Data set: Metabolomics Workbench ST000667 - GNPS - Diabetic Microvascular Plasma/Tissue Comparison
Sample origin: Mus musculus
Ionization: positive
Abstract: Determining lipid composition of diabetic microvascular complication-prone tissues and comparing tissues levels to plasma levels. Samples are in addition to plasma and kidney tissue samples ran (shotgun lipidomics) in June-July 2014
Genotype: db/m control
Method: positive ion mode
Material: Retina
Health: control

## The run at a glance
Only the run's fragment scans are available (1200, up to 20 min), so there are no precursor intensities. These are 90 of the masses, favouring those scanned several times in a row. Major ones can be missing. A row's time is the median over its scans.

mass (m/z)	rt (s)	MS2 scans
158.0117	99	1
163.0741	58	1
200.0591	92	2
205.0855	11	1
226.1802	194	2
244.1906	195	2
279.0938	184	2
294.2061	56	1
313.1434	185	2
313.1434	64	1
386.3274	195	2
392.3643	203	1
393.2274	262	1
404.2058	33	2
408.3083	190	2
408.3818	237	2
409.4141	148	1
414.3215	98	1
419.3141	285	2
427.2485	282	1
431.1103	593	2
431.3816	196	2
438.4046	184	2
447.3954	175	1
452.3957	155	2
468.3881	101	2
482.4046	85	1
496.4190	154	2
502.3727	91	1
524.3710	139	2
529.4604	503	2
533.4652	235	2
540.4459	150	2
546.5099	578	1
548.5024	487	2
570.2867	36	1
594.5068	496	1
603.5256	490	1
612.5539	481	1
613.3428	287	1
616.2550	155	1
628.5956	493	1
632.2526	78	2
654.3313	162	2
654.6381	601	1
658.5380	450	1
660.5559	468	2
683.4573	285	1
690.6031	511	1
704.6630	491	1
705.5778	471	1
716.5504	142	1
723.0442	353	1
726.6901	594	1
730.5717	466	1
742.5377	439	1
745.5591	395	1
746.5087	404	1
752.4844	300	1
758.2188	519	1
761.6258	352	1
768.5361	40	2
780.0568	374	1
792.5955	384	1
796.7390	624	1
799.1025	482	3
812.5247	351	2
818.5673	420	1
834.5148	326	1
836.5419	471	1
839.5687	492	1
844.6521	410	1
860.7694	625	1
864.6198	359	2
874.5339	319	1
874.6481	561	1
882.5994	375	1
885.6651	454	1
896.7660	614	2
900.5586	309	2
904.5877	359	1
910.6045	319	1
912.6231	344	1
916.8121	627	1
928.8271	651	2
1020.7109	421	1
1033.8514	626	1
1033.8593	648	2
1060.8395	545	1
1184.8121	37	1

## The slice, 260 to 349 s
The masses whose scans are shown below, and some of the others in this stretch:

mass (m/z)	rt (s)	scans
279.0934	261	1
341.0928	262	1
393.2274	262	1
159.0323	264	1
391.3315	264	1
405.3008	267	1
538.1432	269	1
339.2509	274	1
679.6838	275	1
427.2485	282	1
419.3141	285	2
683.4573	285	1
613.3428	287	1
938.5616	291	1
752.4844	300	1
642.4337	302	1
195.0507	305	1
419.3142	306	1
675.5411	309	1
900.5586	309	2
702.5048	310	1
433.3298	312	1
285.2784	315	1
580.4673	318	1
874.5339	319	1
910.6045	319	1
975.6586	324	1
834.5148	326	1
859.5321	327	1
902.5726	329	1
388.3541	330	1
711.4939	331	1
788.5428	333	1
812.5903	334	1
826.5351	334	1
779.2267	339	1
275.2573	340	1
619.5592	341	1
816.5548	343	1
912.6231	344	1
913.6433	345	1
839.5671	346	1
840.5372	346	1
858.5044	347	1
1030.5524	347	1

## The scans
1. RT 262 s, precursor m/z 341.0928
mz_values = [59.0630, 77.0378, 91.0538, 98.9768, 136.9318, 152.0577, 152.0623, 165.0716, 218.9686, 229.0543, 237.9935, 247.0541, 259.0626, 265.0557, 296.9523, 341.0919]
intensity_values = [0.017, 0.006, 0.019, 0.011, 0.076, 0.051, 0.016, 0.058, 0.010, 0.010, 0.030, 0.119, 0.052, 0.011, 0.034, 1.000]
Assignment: C19H18O4P+; most likely C19H17O4P as [M+H]+. No structure assigned.

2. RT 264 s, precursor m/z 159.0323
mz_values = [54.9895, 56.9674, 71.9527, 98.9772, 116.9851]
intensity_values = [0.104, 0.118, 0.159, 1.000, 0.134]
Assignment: Reads as inorganic or metal-containing ion.

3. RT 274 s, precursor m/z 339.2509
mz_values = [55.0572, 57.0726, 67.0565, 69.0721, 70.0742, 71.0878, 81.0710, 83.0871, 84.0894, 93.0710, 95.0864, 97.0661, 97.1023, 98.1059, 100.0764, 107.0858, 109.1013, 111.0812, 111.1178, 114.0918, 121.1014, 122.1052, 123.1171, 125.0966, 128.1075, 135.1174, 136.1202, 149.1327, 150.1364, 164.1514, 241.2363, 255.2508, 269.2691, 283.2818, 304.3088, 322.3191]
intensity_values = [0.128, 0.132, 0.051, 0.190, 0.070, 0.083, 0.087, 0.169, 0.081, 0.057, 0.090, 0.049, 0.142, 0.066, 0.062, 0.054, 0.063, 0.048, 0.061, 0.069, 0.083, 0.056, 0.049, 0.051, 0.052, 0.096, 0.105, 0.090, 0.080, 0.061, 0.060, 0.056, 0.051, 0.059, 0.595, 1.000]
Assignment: By mass alone: 135.1174 C10H15+, 128.1075 C7H14NO+, 125.0966 C8H13O+, 121.1014 C9H13+, 114.0918 C6H12NO+, 111.1178 C8H15+, 109.1013 C8H13+, 107.0858 C8H11+, 100.0764 C5H10NO+, 95.0864 C7H11+.

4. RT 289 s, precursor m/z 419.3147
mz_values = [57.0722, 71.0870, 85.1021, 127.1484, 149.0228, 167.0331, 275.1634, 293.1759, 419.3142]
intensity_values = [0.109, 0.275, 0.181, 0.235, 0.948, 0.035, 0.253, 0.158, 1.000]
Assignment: Likely Diisononyl phthalate, CC(C)CCCCCCOC(=O)c1ccccc1C(=O)OCCCCCCC(C)C or a close isomer (C26H42O4, [M+H]+).
Peaks: 85.1021 = C6H13+ | 127.1484 = C9H19+ | 149.0228 = C8H5O3+ | 275.1634 = C17H23O3+ | 293.1759 = C17H25O4+ | 419.3142 = C26H43O4+ precursor

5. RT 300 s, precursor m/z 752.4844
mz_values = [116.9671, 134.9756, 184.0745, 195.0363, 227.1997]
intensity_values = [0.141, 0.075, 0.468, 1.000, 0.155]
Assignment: Ion formula probably C41H71NO9P+.
Peaks: 227.1997 = C14H27O2+

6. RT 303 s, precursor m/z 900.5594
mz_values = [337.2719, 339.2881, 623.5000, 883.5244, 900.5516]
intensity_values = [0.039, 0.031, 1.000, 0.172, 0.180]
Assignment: Fragments are those of a phosphatidylinositol. Mass fits PI 38:6, C47H79O13P, as [M+NH4]+.
Peaks: 623.5000 = C34H72O7P+ | 900.5516 = C47H83NO13P+ precursor

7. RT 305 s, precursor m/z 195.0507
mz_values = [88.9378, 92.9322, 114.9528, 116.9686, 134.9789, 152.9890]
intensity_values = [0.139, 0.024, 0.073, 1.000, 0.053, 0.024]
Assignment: Reads as inorganic or metal-containing ion.

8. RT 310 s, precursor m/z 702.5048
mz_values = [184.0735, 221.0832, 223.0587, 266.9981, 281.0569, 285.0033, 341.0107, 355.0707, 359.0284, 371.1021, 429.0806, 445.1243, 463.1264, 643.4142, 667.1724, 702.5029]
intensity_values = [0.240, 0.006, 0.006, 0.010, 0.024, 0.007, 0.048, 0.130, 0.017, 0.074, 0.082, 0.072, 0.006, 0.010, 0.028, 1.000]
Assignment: phosphatidylcholine; PC 30:2; C38H72NO8P; [M+H]+. Only the total of carbons and double bonds is known.
Peaks: 184.0735 = C5H15NO4P+ | 281.0569 = C13H14O5P+ | 702.5029 = C38H73NO8P+ precursor

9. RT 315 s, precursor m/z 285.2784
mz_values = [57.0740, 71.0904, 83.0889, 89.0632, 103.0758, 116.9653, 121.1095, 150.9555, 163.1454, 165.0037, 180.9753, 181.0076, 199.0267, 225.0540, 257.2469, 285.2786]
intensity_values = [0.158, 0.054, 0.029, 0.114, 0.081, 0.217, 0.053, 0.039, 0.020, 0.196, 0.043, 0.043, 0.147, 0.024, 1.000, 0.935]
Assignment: Tentatively ethyl hexadecanoate, CCCCCCCCCCCCCCCC(=O)OCC or a related isomer (C18H36O2, [M+H]+). Likely class: Fatty Acyls.
Peaks: 103.0758 = C5H11O2+ | 257.2469 = C16H33O2+ loss of C2H4 | 285.2786 = C18H37O2+ precursor
Candidates for C18H36O2 [M+H]+, with the chance of each: ethyl hexadecanoate, CCCCCCCCCCCCCCCC(=O)OCC (0.10) | other (0.90)

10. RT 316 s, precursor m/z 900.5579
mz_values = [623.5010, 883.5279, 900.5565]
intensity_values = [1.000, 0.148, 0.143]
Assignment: C47H83NO13P+; most likely C47H79O13P as [M+NH4]+. No structure assigned. Likely class: Glycerophospholipids.

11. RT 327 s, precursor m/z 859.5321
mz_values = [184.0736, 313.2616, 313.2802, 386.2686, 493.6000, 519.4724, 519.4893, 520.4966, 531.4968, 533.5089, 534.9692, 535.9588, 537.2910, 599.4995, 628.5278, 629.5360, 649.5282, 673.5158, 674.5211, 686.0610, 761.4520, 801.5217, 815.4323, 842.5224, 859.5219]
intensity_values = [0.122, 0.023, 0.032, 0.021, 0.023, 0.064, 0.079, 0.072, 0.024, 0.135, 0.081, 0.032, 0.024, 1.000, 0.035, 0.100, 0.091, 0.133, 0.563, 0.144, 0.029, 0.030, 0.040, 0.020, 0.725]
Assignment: Ion formula probably C45H80O13P+.

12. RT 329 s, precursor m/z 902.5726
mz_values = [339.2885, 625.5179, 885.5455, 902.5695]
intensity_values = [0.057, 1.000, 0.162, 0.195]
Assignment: C47H85NO13P+; most likely C47H81O13P as [M+NH4]+. No structure assigned.
Peaks: 339.2885 = C21H39O3+ | 885.5455 = C47H82O13P+ loss of NH3 | 902.5695 = C47H85NO13P+ precursor

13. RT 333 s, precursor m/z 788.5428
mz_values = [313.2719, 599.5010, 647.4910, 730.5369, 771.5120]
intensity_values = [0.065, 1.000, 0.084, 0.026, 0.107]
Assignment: PG 36:4, C42H75O10P, [M+NH4]+; phosphatidylglycerol (or its isomer BMP) by its class-specific fragments.
Peaks: 599.5010 = C39H67O4+ | 647.4910 = C39H67O7+

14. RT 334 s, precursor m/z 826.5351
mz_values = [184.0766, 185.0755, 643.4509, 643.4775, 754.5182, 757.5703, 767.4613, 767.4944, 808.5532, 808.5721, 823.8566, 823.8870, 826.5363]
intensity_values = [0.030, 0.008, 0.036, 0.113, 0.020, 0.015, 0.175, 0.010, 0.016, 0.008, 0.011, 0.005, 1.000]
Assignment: C46H78NNaO8P+; most likely C46H78NO8P as [M+Na]+. No structure assigned.
Peaks: 184.0766 = C12H10NO+ | 767.4613 = C43H69NaO8P+ loss of C3H9N | 826.5363 = C46H78NNaO8P+ precursor

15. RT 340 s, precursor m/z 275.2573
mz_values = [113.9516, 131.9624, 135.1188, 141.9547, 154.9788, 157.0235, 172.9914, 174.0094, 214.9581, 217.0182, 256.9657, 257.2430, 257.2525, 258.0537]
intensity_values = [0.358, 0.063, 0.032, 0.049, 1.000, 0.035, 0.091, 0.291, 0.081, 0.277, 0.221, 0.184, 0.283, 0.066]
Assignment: Ion formula probably C16H35O3+. This ion alone may not settle the call. Some main peaks are unassigned, so the spectrum may be mixed.

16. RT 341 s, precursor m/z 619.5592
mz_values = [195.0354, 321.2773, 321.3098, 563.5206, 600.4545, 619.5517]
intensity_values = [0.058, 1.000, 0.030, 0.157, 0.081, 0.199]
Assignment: Tentatively Isopropyl palmitate, CCCCCCCCCCCCCCCC(=O)OC(C)C or a related isomer (C19H38O2, [2M+Na]+). This ion alone may not settle the call.

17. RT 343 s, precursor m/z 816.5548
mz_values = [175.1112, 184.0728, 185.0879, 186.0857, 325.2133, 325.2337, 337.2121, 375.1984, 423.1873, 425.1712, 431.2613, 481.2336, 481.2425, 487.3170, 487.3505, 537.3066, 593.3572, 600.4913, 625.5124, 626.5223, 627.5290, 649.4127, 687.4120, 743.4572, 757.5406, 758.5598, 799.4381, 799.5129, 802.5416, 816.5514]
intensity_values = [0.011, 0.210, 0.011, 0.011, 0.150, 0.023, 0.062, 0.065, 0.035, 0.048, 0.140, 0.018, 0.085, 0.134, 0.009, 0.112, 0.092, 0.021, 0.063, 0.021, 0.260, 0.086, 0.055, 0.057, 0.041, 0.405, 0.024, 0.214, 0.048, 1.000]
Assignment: Level 4: C47H79NO8P+.
Peaks: 184.0728 = C5H15NO4P+ | 325.2133 = C15H34O5P+ | 337.2121 = C16H34O5P+ | 375.1984 = C28H25N+• | 425.1712 = C21H30O7P+ | 431.2613 = C32H33N+• | 481.2336 = C25H38O7P+ | 487.3170 = C26H48O6P+ | 593.3572 = C33H54O7P+ | 649.4127 = C36H60NO7P+• | 757.5406 = C45H76NO6P+• | 802.5416 = C46H77NO8P+ loss of CH2 | 816.5514 = C47H79NO8P+ precursor

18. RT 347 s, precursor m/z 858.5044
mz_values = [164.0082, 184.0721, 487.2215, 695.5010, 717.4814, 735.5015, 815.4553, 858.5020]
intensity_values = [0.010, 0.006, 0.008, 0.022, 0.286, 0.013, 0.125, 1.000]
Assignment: Ion formula probably C49H74NNaO8P+.

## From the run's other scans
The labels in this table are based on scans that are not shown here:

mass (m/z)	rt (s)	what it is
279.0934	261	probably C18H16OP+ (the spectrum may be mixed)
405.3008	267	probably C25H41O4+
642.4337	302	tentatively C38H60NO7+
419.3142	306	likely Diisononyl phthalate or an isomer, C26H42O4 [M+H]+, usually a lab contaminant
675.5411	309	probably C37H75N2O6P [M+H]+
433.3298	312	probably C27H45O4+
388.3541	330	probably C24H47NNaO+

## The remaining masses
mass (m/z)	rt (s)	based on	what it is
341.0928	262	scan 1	probably C19H17O4P [M+H]+
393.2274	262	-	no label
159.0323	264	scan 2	probably an inorganic or metal-containing ion
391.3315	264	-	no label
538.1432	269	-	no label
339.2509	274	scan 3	no label
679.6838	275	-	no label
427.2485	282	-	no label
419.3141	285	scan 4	likely Diisononyl phthalate or an isomer, C26H42O4 [M+H]+, usually a lab contaminant
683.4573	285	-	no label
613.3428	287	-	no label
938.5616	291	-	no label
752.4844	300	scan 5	tentatively C41H71NO9P+
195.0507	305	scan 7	probably an inorganic or metal-containing ion
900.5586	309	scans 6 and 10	PI 38:6, C47H79O13P [M+NH4]+
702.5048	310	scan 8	PC 30:2, C38H72NO8P [M+H]+
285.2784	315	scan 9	tentatively ethyl hexadecanoate or an isomer, C18H36O2 [M+H]+
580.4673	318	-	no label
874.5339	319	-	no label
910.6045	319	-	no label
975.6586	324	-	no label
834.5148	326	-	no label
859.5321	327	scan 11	tentatively C45H80O13P+
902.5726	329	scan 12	probably C47H81O13P [M+NH4]+
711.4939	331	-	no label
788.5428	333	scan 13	PG 36:4 or its isomer BMP, C42H75O10P [M+NH4]+
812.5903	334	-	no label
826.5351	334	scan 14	probably C46H78NO8P [M+Na]+
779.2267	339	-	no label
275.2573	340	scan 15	tentatively C16H35O3+ (the spectrum may be mixed)
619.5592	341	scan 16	tentatively Isopropyl palmitate or an isomer, C19H38O2 [2M+Na]+, usually a lab contaminant
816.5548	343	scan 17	C47H79NO8P+
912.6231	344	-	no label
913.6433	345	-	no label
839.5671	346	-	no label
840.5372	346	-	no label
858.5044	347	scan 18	tentatively C49H74NNaO8P+
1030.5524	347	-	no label